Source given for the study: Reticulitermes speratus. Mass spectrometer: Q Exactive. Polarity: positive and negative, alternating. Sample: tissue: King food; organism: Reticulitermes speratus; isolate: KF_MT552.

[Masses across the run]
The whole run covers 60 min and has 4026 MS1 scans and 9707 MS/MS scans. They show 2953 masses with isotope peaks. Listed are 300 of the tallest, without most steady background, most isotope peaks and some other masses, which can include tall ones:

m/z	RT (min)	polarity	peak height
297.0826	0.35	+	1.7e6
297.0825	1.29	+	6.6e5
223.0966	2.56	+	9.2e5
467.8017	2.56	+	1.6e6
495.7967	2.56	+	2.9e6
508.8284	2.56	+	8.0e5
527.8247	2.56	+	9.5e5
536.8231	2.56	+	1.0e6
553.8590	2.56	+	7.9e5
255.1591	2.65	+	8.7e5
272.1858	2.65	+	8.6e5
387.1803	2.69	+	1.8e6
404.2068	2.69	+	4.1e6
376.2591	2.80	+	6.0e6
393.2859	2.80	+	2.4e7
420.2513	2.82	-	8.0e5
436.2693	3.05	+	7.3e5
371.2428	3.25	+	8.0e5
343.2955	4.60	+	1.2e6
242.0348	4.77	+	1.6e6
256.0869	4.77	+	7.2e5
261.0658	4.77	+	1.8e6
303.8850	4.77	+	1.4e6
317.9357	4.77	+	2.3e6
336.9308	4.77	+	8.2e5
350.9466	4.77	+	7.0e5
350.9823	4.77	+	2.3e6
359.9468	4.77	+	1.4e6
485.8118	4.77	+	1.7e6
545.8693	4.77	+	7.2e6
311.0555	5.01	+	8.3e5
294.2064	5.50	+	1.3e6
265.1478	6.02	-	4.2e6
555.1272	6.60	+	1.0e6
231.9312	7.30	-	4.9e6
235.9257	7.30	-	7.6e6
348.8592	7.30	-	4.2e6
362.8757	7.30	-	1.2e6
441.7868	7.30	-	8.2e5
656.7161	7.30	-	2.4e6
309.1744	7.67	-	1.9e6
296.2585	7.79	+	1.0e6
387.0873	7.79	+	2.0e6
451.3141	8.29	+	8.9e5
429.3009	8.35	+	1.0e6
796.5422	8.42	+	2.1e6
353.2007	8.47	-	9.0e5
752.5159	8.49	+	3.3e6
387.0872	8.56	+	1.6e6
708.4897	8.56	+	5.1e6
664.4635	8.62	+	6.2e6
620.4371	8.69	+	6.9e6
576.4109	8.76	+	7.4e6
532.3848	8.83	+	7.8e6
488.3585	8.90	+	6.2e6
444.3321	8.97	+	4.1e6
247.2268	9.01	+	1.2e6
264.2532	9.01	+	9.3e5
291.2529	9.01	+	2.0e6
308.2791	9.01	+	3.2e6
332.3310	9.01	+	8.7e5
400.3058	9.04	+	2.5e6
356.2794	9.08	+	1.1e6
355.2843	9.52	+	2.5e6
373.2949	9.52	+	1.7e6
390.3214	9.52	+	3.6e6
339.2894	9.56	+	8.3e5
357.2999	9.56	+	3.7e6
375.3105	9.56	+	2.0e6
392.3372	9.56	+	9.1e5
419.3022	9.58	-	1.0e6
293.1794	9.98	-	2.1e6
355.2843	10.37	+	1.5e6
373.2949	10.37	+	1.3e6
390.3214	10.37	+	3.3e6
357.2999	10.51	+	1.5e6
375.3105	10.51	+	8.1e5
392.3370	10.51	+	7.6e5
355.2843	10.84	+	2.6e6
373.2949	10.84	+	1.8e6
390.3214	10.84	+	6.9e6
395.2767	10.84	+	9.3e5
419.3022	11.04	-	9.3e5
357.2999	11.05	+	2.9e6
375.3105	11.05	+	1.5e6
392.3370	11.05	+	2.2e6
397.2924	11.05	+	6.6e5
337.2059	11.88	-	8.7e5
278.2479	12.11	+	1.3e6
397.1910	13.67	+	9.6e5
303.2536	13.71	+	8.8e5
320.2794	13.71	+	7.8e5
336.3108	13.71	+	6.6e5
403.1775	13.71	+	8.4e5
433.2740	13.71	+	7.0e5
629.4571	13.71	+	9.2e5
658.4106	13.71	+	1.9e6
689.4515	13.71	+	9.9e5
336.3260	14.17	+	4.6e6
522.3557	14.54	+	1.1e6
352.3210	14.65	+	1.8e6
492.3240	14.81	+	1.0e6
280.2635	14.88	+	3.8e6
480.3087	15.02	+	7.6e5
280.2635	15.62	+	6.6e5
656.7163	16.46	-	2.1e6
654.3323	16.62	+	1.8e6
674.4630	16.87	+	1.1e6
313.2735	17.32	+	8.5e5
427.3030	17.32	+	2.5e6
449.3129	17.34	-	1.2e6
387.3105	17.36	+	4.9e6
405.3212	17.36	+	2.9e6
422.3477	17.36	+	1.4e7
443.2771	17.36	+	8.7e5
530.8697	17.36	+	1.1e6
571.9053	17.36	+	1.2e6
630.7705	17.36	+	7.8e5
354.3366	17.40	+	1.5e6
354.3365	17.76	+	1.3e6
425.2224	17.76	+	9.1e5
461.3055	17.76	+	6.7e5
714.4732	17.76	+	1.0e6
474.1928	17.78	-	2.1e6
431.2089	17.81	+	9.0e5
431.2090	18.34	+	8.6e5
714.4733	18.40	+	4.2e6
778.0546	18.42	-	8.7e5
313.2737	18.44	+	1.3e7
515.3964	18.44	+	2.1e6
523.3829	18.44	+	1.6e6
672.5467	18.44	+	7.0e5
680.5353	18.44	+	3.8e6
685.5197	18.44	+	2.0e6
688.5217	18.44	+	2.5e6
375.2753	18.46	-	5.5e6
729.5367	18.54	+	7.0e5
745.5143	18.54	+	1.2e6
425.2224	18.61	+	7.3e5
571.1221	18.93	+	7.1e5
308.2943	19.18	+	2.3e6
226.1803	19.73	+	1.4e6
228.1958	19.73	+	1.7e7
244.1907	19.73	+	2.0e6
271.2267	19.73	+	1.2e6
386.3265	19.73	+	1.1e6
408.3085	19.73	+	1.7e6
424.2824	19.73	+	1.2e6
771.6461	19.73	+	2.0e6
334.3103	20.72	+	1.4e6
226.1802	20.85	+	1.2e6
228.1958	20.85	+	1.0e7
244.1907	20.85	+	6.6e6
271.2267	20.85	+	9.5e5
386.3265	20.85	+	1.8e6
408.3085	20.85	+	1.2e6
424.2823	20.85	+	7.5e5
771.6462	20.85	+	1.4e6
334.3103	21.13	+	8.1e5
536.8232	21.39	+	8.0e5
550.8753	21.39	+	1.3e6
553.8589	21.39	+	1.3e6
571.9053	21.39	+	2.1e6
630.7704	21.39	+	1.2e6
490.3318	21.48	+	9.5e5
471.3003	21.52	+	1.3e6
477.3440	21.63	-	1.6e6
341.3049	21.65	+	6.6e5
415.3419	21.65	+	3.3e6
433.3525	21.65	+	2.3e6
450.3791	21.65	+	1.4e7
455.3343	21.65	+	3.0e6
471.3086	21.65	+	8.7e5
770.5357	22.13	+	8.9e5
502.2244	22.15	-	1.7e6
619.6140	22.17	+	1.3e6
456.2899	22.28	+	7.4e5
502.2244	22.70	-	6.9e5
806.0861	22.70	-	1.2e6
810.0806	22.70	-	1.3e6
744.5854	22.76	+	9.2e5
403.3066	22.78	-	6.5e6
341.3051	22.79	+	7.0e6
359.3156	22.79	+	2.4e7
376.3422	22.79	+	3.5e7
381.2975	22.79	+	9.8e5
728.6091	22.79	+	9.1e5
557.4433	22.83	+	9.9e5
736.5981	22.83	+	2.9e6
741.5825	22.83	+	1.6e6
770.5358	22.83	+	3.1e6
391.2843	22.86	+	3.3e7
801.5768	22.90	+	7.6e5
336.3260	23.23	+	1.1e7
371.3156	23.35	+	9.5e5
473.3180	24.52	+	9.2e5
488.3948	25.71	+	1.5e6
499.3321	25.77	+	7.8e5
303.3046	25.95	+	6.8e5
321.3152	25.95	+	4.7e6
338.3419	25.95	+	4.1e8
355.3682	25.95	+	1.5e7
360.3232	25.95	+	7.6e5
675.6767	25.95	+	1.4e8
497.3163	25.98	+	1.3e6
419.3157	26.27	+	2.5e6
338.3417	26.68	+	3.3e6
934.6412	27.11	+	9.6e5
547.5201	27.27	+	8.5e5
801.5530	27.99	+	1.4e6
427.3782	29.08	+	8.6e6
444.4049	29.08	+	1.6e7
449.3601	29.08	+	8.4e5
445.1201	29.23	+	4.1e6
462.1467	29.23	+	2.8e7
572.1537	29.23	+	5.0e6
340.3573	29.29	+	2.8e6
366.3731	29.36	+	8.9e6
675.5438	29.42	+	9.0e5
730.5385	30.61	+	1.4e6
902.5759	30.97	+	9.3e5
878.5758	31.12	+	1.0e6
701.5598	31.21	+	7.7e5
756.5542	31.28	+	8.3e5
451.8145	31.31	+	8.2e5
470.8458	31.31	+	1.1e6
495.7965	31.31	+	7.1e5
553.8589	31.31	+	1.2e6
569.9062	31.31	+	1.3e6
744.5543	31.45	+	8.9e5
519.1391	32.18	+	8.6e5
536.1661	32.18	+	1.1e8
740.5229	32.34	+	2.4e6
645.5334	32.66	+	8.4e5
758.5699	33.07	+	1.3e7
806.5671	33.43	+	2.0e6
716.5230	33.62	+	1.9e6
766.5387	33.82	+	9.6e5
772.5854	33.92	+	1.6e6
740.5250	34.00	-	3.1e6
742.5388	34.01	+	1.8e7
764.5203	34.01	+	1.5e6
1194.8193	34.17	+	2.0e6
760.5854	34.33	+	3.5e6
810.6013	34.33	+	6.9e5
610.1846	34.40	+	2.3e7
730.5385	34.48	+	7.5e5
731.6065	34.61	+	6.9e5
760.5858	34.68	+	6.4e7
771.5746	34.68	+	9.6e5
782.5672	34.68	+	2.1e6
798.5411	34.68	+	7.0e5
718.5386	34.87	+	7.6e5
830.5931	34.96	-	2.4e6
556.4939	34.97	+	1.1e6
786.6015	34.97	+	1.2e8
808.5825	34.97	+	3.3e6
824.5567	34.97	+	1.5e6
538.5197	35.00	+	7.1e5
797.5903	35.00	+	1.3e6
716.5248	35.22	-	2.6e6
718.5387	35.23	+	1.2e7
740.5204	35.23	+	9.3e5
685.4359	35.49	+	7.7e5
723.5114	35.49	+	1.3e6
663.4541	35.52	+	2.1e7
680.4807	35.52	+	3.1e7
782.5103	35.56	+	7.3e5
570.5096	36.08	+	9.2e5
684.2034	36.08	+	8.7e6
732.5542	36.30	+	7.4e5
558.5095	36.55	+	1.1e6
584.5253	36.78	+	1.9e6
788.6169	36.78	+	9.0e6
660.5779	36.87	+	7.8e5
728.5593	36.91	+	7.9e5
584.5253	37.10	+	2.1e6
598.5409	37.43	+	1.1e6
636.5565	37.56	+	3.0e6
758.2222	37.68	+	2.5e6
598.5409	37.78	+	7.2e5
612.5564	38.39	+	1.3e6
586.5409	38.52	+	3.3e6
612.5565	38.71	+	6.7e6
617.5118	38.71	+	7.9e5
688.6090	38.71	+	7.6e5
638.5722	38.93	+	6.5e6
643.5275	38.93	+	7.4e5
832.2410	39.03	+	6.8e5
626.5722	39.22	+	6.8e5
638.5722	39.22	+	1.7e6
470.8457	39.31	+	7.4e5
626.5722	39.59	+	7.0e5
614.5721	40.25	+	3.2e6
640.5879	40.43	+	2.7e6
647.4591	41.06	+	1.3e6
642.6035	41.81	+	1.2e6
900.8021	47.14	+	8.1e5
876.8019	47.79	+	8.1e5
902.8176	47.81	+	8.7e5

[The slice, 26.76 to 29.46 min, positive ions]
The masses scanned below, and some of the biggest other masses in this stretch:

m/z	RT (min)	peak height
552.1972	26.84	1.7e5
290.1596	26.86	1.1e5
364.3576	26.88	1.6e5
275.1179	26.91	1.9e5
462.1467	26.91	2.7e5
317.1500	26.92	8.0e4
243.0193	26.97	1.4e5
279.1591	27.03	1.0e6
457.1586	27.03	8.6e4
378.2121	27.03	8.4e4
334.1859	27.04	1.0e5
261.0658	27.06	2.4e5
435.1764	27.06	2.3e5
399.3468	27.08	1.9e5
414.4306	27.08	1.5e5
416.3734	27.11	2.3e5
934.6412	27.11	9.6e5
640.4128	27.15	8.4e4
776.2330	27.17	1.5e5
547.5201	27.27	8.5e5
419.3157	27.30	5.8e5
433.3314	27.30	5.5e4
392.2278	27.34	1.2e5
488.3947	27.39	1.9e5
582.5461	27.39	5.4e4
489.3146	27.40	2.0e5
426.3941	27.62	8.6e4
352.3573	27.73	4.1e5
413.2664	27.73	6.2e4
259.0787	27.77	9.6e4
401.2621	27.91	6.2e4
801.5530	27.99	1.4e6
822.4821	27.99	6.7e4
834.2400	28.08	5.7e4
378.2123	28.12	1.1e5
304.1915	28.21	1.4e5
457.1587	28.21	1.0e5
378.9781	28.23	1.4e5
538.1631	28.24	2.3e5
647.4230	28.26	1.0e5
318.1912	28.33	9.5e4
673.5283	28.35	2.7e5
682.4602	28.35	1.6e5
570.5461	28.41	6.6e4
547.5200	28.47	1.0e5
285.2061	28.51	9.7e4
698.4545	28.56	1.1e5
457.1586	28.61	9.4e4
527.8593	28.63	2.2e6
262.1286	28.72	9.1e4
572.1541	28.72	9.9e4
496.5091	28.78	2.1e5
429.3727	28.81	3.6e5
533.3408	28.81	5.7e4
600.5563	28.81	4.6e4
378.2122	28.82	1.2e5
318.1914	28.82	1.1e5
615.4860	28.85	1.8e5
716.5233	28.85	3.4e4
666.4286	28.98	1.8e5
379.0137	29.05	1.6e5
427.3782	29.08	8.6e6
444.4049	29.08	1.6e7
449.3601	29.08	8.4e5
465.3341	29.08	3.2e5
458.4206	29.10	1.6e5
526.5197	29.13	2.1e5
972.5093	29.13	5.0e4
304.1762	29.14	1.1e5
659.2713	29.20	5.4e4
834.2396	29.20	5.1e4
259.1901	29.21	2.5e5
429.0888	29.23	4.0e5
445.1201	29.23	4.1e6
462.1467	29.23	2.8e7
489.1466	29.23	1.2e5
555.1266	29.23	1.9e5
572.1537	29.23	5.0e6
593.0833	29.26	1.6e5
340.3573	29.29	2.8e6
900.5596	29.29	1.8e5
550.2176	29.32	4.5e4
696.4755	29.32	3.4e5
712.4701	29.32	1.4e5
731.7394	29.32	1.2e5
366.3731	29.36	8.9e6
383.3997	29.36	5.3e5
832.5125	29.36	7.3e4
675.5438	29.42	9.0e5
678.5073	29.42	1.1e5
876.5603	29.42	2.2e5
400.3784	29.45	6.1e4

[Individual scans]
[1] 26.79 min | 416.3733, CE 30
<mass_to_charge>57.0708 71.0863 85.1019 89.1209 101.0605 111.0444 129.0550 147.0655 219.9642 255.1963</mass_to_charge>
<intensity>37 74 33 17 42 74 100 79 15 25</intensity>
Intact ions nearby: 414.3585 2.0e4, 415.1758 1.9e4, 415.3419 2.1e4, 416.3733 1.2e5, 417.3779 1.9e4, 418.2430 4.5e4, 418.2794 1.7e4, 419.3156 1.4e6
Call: Likely formula C24H46O4 ([M+NH4]+, ion C24H50NO4+). Class: Fatty Acyls.
Assigned peaks:
m/z 57.0708 C4H9+
m/z 71.0863 C5H11+
m/z 85.1019 C6H13+
m/z 101.0605 C5H9O2+
m/z 111.0444 C6H7O2+
m/z 129.0550 C6H9O3+
m/z 147.0655 C6H11O4+
Possible structures for C24H46O4 [M+NH4]+ (probability):
bis(7-methyloctyl) hexanedioate, CC(C)CCCCCCOC(=O)CCCCC(=O)OCCCCCCC(C)C: 10%
dinonyl hexanedioate, CCCCCCCCCOC(=O)CCCCC(=O)OCCCCCCCCC: 4%
other: 86%

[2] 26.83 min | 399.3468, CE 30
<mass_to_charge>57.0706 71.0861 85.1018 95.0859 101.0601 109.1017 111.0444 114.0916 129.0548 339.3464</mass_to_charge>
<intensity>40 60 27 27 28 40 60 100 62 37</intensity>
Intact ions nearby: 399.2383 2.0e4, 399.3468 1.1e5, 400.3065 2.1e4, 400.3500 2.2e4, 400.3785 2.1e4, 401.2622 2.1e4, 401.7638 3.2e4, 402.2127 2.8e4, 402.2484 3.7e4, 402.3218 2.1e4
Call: Comes out with scan 1, and the two masses fit one molecule, C24H46O4, as [M+NH4]+ there and [M+H]+ here. So this ion is probably C24H47O4+.
Assigned peaks:
m/z 57.0706 C4H9+
m/z 71.0861 C5H11+
m/z 85.1018 C6H13+
m/z 95.0859 C7H11+
m/z 101.0601 C5H9O2+
m/z 109.1017 C8H13+
m/z 111.0444 C6H7O2+
m/z 129.0548 C6H9O3+

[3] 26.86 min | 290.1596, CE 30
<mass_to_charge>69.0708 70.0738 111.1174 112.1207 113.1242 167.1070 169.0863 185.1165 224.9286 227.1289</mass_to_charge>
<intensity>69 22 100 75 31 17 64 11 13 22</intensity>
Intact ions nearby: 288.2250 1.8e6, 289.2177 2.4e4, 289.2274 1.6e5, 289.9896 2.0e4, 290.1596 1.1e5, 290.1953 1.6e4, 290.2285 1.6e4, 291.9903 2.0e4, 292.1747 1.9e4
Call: Ion formula probably C13H24NO6+.
Assigned peaks:
m/z 69.0708 C5H9+
m/z 111.1174 C8H15+
m/z 167.1070 C10H15O2+
m/z 169.0863 C9H13O3+
m/z 227.1289 C12H19O4+ loss of CH5NO2

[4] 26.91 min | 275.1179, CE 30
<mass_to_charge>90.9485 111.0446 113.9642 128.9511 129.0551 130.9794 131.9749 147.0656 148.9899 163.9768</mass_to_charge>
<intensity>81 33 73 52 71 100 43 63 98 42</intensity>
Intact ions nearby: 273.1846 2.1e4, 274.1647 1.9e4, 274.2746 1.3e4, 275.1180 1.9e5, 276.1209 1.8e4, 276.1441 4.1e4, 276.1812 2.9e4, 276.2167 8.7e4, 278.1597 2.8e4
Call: Likely iron adduct ion: FeC11H25NO3+.

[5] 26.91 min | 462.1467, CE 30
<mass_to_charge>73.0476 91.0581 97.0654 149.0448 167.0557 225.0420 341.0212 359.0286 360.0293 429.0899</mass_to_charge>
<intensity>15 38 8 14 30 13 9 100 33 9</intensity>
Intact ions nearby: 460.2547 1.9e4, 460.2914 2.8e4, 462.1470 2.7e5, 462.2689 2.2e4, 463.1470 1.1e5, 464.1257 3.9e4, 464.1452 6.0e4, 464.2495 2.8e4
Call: Reads as siloxane background ion.

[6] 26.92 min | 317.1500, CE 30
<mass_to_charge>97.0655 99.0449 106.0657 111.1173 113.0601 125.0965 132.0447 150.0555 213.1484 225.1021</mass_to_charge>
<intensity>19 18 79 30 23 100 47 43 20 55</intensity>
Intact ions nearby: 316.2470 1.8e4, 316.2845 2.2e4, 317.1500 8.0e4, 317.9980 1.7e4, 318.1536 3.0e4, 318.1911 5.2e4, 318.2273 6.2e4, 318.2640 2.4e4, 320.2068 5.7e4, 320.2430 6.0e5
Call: Unassigned.

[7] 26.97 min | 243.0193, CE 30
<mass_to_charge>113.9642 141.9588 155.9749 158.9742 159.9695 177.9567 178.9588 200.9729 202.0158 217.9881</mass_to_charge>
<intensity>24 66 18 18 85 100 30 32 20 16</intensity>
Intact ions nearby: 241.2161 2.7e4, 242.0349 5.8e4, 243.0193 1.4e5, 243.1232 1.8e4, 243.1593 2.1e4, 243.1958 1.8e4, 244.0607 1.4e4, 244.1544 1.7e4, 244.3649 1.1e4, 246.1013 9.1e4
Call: Reads as inorganic or metal-containing ion.

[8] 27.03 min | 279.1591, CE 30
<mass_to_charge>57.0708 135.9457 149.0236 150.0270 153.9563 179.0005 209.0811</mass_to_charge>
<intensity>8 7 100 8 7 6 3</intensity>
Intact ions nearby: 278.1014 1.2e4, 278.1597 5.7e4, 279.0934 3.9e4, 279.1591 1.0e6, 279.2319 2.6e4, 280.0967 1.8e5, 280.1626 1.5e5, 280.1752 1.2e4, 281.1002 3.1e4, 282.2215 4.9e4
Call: Tentatively Dibutyl phthalate, CCCCOC(=O)c1ccccc1C(=O)OCCCC or a related isomer (C16H22O4, [M+H]+). Class: Benzene and substituted derivatives.
Assigned peaks:
m/z 57.0708 C4H9+
m/z 149.0236 C8H5O3+

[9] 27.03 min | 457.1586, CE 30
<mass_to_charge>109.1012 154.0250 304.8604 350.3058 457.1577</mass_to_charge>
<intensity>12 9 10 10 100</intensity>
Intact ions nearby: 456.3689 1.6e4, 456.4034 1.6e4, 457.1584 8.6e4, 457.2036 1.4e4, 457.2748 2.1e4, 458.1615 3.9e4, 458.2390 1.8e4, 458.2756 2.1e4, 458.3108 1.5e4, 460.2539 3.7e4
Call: Ion formula probably C21H26N2NaO8+. This ion alone may not settle the call.

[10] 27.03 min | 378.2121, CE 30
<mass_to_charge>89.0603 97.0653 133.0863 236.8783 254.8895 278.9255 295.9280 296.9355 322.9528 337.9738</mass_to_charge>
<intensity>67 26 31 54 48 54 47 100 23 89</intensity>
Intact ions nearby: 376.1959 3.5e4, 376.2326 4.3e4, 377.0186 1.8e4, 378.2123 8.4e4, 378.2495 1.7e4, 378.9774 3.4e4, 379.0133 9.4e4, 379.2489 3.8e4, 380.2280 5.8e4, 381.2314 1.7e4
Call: Unassigned.

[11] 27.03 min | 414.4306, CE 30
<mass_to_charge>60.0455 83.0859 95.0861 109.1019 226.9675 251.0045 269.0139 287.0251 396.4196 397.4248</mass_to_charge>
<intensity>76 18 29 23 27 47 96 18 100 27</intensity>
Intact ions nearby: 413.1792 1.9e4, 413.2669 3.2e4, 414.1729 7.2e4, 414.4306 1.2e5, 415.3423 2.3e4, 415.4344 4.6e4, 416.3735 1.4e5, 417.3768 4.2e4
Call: Ion formula probably C26H56NO2+.

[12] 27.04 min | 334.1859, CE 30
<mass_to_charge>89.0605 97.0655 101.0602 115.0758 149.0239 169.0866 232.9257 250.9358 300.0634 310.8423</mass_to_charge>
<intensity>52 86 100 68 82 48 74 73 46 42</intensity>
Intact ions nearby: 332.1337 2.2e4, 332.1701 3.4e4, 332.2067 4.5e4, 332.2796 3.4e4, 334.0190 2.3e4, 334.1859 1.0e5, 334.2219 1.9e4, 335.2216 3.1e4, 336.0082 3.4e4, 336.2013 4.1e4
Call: Ion formula probably C15H28NO7+. This spectrum alone may not be enough to confirm it.
Assigned peaks:
m/z 89.0605 C4H9O2+
m/z 97.0655 C6H9O+
m/z 101.0602 C5H9O2+
m/z 115.0758 C6H11O2+
m/z 149.0239 C8H5O3+
m/z 169.0866 C9H13O3+

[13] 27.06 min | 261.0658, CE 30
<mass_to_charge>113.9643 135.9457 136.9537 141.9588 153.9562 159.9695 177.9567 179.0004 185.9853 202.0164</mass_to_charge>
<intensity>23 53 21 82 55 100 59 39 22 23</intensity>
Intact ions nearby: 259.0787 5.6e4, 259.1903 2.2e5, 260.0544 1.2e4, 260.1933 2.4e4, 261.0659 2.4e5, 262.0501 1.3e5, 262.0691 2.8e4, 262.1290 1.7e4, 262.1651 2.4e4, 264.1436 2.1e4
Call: Likely iron adduct ion: FeC9H19NO4+.

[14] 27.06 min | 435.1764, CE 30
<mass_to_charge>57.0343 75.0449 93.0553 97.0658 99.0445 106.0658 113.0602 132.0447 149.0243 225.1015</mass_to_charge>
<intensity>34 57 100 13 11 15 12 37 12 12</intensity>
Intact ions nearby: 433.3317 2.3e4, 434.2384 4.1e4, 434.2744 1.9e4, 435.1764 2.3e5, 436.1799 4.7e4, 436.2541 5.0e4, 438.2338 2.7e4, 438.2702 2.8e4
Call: Ion formula probably C21H27N2O8+.
Assigned peaks:
m/z 57.0343 C3H5O+
m/z 75.0449 C3H7O2+
m/z 93.0553 C3H9O3+
m/z 97.0658 C6H9O+
m/z 99.0445 C5H7O2+
m/z 106.0658 C7H8N+
m/z 113.0602 C6H9O2+
m/z 132.0447 C8H6NO+
m/z 149.0243 C8H5O3+
Possible structures for C21H26N2O8 [M+H]+ (probability):
O=C(Nc1ccc(Cc2ccc(NC(=O)OCC(O)CO)cc2)cc1)OCC(O)CO (in silico): 18%
other: 82%

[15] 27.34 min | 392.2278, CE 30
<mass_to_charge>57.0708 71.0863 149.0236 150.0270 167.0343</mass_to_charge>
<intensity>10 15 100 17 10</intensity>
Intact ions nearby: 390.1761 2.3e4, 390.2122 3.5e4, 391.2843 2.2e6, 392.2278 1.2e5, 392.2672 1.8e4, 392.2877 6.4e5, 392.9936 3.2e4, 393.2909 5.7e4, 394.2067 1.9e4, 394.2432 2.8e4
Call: Ion formula probably C18H34NO8+. This spectrum alone may not be enough to confirm it. The spectrum may be mixed.
Assigned peaks:
m/z 57.0708 C4H9+
m/z 71.0863 C5H11+
m/z 149.0236 C8H5O3+
m/z 167.0343 C8H7O4+

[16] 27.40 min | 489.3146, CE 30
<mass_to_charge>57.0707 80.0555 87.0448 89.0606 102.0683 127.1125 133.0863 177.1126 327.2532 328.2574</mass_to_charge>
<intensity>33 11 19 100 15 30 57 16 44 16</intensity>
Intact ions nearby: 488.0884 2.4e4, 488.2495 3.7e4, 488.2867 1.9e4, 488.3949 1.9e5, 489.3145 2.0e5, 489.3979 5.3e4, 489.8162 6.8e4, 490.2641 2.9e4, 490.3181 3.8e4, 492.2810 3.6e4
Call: Unknown.

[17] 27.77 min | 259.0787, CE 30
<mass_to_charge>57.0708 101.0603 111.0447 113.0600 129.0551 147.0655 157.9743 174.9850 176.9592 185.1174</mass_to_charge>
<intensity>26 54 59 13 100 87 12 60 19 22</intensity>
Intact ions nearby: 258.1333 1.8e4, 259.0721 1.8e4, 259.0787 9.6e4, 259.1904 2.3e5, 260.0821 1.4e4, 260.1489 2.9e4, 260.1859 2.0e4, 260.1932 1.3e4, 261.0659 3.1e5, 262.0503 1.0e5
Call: Formula candidates: C9H16NaO7+, score 0.29. The spectrum may be mixed.

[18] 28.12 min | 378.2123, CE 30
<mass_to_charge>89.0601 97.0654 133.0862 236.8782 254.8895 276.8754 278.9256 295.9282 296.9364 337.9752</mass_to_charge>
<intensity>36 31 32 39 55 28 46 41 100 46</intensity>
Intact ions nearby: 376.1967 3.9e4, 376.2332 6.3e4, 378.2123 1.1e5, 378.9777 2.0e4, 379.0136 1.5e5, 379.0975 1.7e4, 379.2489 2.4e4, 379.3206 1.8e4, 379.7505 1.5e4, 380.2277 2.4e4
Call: No confident match or formula.

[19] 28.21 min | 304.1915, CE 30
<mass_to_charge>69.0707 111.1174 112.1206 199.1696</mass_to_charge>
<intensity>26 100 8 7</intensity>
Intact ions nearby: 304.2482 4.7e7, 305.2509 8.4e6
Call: Formula candidates: C18H26NO3+, score 0.56. The first would be C18H25NO3 as [M+H]+. Under C18H26NO3+: assigned product ions: 199.1696 C12H23O2+, 111.1174 C8H15+, 69.0707 C5H9+. The spectrum may be mixed.

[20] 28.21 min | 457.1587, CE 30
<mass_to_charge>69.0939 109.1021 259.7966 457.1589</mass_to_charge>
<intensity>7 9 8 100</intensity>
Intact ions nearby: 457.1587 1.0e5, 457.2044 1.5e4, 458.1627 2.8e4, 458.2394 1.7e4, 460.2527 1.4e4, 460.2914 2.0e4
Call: Composition C21H26N2NaO8+; not identified further. This ion alone may not settle the call.

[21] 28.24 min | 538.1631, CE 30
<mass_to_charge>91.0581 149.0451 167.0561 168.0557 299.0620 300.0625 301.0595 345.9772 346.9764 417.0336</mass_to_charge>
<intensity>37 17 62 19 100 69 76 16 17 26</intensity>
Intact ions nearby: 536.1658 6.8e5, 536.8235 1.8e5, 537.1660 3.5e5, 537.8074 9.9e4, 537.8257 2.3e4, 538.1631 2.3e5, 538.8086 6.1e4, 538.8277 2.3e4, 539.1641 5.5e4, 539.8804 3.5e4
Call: Reads as siloxane background ion. A better scan would help confirm this.

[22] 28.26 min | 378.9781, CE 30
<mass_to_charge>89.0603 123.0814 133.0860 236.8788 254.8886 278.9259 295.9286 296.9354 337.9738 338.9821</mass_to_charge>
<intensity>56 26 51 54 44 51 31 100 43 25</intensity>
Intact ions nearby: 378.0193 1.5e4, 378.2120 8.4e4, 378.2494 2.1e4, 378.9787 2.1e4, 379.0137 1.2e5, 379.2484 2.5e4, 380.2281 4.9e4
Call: Unknown. The spectrum may be mixed.

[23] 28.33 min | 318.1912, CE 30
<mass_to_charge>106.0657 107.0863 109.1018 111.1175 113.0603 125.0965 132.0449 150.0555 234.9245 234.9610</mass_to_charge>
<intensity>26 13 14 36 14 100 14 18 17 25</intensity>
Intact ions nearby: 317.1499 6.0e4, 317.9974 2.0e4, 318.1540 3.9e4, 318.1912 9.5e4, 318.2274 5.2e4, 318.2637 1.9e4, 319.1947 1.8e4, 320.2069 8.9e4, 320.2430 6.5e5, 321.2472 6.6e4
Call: Ion formula probably C15H28NO6+. The spectrum may be mixed.
Assigned peaks:
m/z 107.0863 C8H11+
m/z 109.1018 C8H13+
m/z 111.1175 C8H15+
m/z 113.0603 C6H9O2+
m/z 125.0965 C8H13O+
m/z 150.0555 C8H8NO2+

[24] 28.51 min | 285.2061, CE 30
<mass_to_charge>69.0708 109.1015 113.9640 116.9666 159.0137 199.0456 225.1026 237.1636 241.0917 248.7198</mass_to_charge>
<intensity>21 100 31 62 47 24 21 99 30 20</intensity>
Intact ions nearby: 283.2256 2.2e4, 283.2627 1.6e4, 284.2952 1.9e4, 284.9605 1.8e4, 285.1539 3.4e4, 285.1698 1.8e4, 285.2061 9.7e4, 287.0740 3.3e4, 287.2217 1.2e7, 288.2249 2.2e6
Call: Unassigned.

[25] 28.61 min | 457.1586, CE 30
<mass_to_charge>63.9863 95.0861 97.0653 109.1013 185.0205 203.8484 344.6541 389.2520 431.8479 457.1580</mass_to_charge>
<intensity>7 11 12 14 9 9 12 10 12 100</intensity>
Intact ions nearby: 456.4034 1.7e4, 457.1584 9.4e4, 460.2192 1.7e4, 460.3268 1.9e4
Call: Ion formula probably C21H26N2NaO8+. This ion alone may not settle the call.

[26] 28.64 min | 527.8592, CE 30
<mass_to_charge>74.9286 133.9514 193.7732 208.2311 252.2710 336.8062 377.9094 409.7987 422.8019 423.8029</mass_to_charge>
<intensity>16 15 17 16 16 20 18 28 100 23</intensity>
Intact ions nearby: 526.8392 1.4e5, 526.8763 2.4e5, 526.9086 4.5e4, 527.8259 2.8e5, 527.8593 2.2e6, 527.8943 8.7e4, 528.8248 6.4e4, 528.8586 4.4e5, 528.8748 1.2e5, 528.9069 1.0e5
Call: Reads as inorganic or metal-containing ion.

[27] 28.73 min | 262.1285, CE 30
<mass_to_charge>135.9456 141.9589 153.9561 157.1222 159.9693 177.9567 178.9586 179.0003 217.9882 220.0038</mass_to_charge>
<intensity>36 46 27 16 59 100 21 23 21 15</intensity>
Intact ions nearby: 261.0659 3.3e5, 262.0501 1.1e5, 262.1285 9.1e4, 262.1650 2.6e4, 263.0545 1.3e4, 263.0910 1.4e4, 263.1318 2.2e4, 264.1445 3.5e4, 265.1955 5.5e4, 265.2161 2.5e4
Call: Unassigned. The spectrum may be mixed.

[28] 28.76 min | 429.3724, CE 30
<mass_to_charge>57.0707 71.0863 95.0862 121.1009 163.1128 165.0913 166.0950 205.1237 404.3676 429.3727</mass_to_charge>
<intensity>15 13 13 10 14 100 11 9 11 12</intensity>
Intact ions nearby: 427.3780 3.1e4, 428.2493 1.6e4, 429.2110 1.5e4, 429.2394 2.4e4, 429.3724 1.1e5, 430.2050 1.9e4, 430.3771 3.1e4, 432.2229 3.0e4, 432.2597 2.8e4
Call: Ion formula probably C29H49O2+.
Assigned peaks:
m/z 57.0707 C4H9+
m/z 71.0863 C5H11+
m/z 95.0862 C7H11+
m/z 121.1009 C9H13+
m/z 163.1128 C11H15O+
m/z 165.0913 C10H13O2+
m/z 205.1237 C13H17O2+
m/z 429.3727 C29H49O2+ (precursor)

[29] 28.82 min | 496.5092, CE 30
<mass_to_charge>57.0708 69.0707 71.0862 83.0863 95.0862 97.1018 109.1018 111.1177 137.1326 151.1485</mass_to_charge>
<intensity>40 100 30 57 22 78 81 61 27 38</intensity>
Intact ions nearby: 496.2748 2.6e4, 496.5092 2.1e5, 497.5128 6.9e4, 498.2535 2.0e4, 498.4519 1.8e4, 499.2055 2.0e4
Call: Composition C32H66NO2+; not identified further.
Assigned peaks:
m/z 57.0708 C4H9+
m/z 69.0707 C5H9+
m/z 71.0862 C5H11+
m/z 83.0863 C6H11+
m/z 95.0862 C7H11+
m/z 97.1018 C7H13+
m/z 109.1018 C8H13+
m/z 111.1177 C8H15+
m/z 137.1326 C10H17+
m/z 151.1485 C11H19+

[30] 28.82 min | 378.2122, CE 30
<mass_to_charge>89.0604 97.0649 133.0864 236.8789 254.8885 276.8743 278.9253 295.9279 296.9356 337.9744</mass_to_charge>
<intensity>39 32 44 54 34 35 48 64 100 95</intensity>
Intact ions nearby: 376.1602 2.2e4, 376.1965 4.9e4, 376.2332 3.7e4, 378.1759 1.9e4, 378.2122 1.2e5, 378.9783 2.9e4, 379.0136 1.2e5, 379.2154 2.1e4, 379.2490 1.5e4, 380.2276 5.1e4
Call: Not annotated.

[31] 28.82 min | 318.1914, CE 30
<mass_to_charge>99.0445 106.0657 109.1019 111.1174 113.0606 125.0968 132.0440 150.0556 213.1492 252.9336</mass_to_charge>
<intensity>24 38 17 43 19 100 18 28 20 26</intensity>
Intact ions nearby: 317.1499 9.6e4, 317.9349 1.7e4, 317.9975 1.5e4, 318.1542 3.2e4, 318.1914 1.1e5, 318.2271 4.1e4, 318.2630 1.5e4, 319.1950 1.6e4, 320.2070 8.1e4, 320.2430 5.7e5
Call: Ion formula probably C15H28NO6+. The spectrum may be mixed.
Assigned peaks:
m/z 99.0445 C5H7O2+
m/z 109.1019 C8H13+
m/z 111.1174 C8H15+
m/z 113.0606 C6H9O2+
m/z 125.0968 C8H13O+
m/z 150.0556 C8H8NO2+
m/z 213.1492 C12H21O3+

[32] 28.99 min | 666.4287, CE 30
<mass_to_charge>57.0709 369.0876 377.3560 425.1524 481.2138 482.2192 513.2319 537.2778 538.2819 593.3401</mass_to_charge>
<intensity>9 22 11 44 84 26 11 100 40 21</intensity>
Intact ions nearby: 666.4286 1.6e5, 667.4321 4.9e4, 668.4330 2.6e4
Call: Formula candidates: C40H61NO5P+, score 0.15.

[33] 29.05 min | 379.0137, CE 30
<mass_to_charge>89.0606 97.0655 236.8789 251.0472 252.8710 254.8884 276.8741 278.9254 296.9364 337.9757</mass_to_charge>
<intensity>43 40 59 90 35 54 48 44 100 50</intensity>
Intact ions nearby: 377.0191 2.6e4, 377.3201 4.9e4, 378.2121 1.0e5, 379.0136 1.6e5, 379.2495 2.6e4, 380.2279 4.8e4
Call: Reads as inorganic or metal-containing ion. A better scan would help confirm this.

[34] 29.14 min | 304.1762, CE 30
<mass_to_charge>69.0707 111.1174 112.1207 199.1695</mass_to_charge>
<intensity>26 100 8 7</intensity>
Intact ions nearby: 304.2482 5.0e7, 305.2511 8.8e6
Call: Formula candidates: C14H26NO6+, score 0.29. The spectrum may be mixed.

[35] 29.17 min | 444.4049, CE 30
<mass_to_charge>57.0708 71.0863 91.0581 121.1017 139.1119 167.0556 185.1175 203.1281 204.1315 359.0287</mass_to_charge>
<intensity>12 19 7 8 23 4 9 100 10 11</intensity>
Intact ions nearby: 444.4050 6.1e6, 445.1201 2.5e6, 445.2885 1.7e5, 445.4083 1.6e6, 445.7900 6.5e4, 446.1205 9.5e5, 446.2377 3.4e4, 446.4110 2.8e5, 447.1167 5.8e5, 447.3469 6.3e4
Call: Likely formula C26H50O4 ([M+NH4]+, ion C26H54NO4+). Class: Fatty Acyls.
Assigned peaks:
m/z 57.0708 C4H9+
m/z 71.0863 C5H11+
m/z 121.1017 C9H13+
m/z 139.1119 C9H15O+
m/z 185.1175 C10H17O3+
m/z 203.1281 C10H19O4+
Possible structures for C26H50O4 [M+NH4]+ (probability):
bis (2ethylhexyl) sebacate, CCCCC(CC)COC(=O)CCCCCCCCC(=O)OCC(CC)CCCC: 22%
Dioctyl sebacate, CCCCCCCCOC(=O)CCCCCCCCC(=O)OCCCCCCCC: 8%
other: 70%

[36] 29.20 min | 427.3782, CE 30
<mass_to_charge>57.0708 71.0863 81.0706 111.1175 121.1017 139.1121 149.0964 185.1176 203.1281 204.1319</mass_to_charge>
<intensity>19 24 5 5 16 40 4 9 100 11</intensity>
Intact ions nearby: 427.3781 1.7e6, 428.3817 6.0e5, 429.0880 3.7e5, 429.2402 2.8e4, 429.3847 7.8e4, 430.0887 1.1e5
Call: Appears at about the same time as scan 35, and together they fit one molecule, C26H50O4, as [M+NH4]+ there and [M+H]+ here. So this ion is probably C26H51O4+.
Assigned peaks:
m/z 57.0708 C4H9+
m/z 71.0863 C5H11+
m/z 81.0706 C6H9+
m/z 111.1175 C8H15+
m/z 121.1017 C9H13+
m/z 139.1121 C9H15O+
m/z 185.1176 C10H17O3+
m/z 203.1281 C10H19O4+
Possible structures for C26H50O4 [M+H]+ (probability):
bis (2ethylhexyl) sebacate, CCCCC(CC)COC(=O)CCCCCCCCC(=O)OCC(CC)CCCC: 11%
Dioctyl sebacate, CCCCCCCCOC(=O)CCCCCCCCC(=O)OCCCCCCCC: 8%
other: 81%

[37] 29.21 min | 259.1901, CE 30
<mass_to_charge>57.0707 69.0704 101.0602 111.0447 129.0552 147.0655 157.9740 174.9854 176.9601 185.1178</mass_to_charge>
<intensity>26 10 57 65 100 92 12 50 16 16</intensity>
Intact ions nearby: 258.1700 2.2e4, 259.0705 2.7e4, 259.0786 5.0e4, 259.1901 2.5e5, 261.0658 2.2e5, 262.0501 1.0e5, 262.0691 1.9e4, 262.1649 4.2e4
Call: Likely formula C14H26O4 ([M+H]+, ion C14H27O4+). Class: Fatty Acyls.
Assigned peaks:
m/z 57.0707 C4H9+
m/z 69.0704 C5H9+
m/z 101.0602 C5H9O2+
m/z 111.0447 C6H7O2+
m/z 129.0552 C6H9O3+
m/z 147.0655 C6H11O4+
m/z 185.1178 C10H17O3+ loss of C4H10O
Possible structures for C14H26O4 [M+H]+ (probability):
Diisobutyl adipate, CC(C)COC(=O)CCCCC(=O)OCC(C)C: 49%
dibutyladipate, CCCCOC(=O)CCCCC(=O)OCCCC: 13%
other: 38%

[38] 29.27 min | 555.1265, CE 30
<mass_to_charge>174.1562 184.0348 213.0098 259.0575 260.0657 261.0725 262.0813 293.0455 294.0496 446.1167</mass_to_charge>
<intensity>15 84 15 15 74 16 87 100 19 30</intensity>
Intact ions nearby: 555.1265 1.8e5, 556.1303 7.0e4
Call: Ion formula probably C36H27S3+.
Assigned peaks:
m/z 184.0348 C12H8S+•
m/z 259.0575 C18H11S+
m/z 260.0657 C18H12S+•
m/z 262.0813 C18H14S+•
m/z 293.0455 C18H13S2+
m/z 446.1167 C30H22S2+•
Possible structures for C36H26S3 [M+H]+ (probability):
c1ccc(Sc2ccc(-c3ccc(Sc4ccc(-c5ccc(Sc6ccccc6)cc5)cc4)cc3)cc2)cc1: 29%
other: 71%

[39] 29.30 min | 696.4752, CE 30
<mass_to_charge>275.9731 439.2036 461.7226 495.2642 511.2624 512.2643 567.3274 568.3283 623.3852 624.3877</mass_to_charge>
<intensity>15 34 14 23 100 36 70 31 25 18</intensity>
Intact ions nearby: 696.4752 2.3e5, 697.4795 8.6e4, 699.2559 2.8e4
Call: Ion formula probably C37H72KNO6P+. This ion alone may not settle the call.

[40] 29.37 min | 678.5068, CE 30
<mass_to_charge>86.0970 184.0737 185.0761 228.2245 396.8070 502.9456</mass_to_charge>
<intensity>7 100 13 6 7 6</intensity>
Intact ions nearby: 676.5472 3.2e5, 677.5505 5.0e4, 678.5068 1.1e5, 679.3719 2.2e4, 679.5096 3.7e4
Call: Level 3: PC 28:0 | C36H72NO8P | [M+H]+.
Assigned peaks:
m/z 86.0970 C5H12N+
m/z 184.0737 C5H15NO4P+

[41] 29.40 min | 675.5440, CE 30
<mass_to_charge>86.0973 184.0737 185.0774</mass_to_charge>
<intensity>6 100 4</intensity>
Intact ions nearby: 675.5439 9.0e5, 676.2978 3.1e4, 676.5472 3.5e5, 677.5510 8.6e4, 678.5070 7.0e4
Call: SM 32:1;O2, C37H75N2O6P, [M+H]+; sphingomyelin by its class-specific fragments.
Assigned peaks:
m/z 86.0973 C5H12N+
m/z 184.0737 C5H15NO4P+

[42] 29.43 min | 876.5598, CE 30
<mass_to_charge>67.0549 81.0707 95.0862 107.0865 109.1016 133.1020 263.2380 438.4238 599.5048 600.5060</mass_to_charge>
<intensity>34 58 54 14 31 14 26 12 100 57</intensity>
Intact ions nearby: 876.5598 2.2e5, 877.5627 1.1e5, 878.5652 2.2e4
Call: phosphatidylinositol; PI 36:4; C45H79O13P; [M+NH4]+. Only the total of carbons and double bonds is known.
Assigned peaks:
m/z 67.0549 C5H7+
m/z 81.0707 C6H9+
m/z 95.0862 C7H11+
m/z 107.0865 C8H11+
m/z 109.1016 C8H13+
m/z 133.1020 C10H13+
m/z 263.2380 C18H31O+
m/z 599.5048 C39H67O4+

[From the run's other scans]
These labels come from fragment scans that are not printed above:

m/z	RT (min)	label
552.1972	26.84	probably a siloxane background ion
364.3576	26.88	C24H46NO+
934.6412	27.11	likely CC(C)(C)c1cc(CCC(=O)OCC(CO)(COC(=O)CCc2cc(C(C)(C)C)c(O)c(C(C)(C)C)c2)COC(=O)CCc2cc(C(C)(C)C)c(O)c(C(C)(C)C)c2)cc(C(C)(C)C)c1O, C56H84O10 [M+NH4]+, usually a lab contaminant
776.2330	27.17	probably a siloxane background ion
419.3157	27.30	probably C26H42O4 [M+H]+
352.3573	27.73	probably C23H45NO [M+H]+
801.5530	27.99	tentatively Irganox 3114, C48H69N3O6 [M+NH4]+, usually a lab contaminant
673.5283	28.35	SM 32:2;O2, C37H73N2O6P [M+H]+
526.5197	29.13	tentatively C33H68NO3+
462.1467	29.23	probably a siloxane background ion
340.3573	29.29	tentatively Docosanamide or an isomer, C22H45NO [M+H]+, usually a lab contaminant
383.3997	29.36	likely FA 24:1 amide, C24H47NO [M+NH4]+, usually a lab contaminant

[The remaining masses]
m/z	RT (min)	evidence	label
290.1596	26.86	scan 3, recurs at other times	tentatively C13H24NO6+ (perhaps background, or a peak's tail)
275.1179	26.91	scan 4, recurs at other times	probably an iron adduct ion (perhaps background, or a peak's tail)
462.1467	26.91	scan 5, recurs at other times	probably a siloxane background ion (perhaps background, or a peak's tail)
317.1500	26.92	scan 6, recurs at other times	unlabelled (perhaps background, or a peak's tail)
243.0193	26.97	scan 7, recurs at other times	probably an inorganic or metal-containing ion (perhaps background, or a peak's tail)
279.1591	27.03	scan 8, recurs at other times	tentatively Dibutyl phthalate or an isomer, C16H22O4 [M+H]+, usually a lab contaminant (perhaps background, or a peak's tail)
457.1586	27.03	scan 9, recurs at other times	tentatively C21H26N2NaO8+ (perhaps background, or a peak's tail)
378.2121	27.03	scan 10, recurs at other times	unlabelled (perhaps background, or a peak's tail)
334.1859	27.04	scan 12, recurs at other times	tentatively C15H28NO7+ (perhaps background, or a peak's tail)
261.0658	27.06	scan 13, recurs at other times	probably an iron adduct ion (perhaps background, or a peak's tail)
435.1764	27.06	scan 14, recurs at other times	tentatively C21H27N2O8+ (perhaps background, or a peak's tail)
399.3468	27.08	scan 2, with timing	probably [M+H]+ of the molecule that gives 416.3734 (C24H46O4)
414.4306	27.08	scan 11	tentatively C26H56NO2+
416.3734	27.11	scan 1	probably C24H46O4 [M+NH4]+
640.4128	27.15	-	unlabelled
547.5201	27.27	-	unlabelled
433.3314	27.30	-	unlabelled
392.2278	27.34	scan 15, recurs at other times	tentatively C18H34NO8+ (the spectrum may be mixed) (perhaps background, or a peak's tail)
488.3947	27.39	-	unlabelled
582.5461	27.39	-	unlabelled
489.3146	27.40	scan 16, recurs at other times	unlabelled (perhaps background, or a peak's tail)
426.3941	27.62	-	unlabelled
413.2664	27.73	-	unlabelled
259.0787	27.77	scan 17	unlabelled
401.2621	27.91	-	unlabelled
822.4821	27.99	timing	probably [M+K]+ of the molecule that gives 801.5530 (tentatively Irganox 3114), usually a lab contaminant
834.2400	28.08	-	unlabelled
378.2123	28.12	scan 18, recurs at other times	unlabelled (perhaps background, or a peak's tail)
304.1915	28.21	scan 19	unlabelled
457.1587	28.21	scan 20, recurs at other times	probably C21H26N2NaO8+ (perhaps background, or a peak's tail)
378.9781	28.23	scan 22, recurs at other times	unlabelled (perhaps background, or a peak's tail)
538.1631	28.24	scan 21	probably a siloxane background ion
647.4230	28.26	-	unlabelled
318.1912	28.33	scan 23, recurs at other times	tentatively C15H28NO6+ (the spectrum may be mixed) (perhaps background, or a peak's tail)
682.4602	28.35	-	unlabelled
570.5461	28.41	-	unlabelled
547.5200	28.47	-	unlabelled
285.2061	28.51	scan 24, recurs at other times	unlabelled (perhaps background, or a peak's tail)
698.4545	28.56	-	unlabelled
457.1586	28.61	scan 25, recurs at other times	tentatively C21H26N2NaO8+ (perhaps background, or a peak's tail)
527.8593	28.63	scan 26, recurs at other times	probably an inorganic or metal-containing ion (perhaps background, or a peak's tail)
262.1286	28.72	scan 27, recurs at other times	unlabelled (perhaps background, or a peak's tail)
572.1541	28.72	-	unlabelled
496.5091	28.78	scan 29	C32H66NO2+
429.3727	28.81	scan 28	tentatively C29H49O2+
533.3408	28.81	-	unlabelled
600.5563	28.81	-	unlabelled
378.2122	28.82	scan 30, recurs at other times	unlabelled (perhaps background, or a peak's tail)
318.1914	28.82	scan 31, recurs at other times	tentatively C15H28NO6+ (the spectrum may be mixed) (perhaps background, or a peak's tail)
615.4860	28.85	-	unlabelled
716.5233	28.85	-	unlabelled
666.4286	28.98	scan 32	unlabelled
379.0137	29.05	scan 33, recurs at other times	probably an inorganic or metal-containing ion (perhaps background, or a peak's tail)
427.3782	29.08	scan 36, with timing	probably [M+H]+ of the molecule that gives 444.4049 (C26H50O4)
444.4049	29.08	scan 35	probably C26H50O4 [M+NH4]+
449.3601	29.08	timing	probably [M+Na]+ of the molecule that gives 444.4049 (C26H50O4)
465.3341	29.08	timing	probably [M+K]+ of the molecule that gives 444.4049 (C26H50O4)
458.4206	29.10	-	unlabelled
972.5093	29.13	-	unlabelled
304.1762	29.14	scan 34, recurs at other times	unlabelled (perhaps background, or a peak's tail)
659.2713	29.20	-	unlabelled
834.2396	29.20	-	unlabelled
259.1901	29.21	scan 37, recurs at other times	probably C14H26O4 [M+H]+ (perhaps background, or a peak's tail)
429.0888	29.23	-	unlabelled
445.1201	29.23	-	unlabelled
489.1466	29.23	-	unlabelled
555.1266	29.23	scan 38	tentatively C36H27S3+, which with 572.1537 and 593.0833 fits [M+H]+ of C36H26S3
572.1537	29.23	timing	probably [M+NH4]+ of the molecule that gives 555.1266 (tentatively C36H26S3)
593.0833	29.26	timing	probably [M+K]+ of the molecule that gives 555.1266 (tentatively C36H26S3)
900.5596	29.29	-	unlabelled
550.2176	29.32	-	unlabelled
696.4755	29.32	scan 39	tentatively C37H72KNO6P+
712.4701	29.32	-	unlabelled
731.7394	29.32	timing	probably [2M+H]+ of the molecule that gives 383.3997 (likely FA 24:1 amide), usually a lab contaminant
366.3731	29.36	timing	probably [M+H]+ of the molecule that gives 383.3997 (likely FA 24:1 amide), usually a lab contaminant
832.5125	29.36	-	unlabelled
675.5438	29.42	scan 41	SM 32:1;O2, C37H75N2O6P [M+H]+
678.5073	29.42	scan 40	PC 28:0, C36H72NO8P [M+H]+
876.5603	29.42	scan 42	PI 36:4, C45H79O13P [M+NH4]+
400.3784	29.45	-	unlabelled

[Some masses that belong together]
- At 27.11 min, 2 masses probably come from one molecule, C24H46O4: 416.3734 [M+NH4]+ and 399.3468 [M+H]+.
- At 27.99 min, 2 masses probably come from one molecule, tentatively Irganox 3114 (C48H69N3O6), usually a lab contaminant: 801.5530 [M+NH4]+ and 822.4821 [M+K]+.
- At 29.08 min, 4 masses probably come from one molecule, C26H50O4: 444.4049 [M+NH4]+, 427.3782 [M+H]+, 449.3601 [M+Na]+ and 465.3341 [M+K]+.
- At 29.23 min, 3 masses probably come from one molecule, C36H26S3: 555.1266 [M+H]+, 572.1537 [M+NH4]+ and 593.0833 [M+K]+.
- At 29.36 min, 3 masses probably come from one molecule, likely FA 24:1 amide (C24H47NO), usually a lab contaminant: 383.3997 [M+NH4]+, 366.3731 [M+H]+ and 731.7394 [2M+H]+.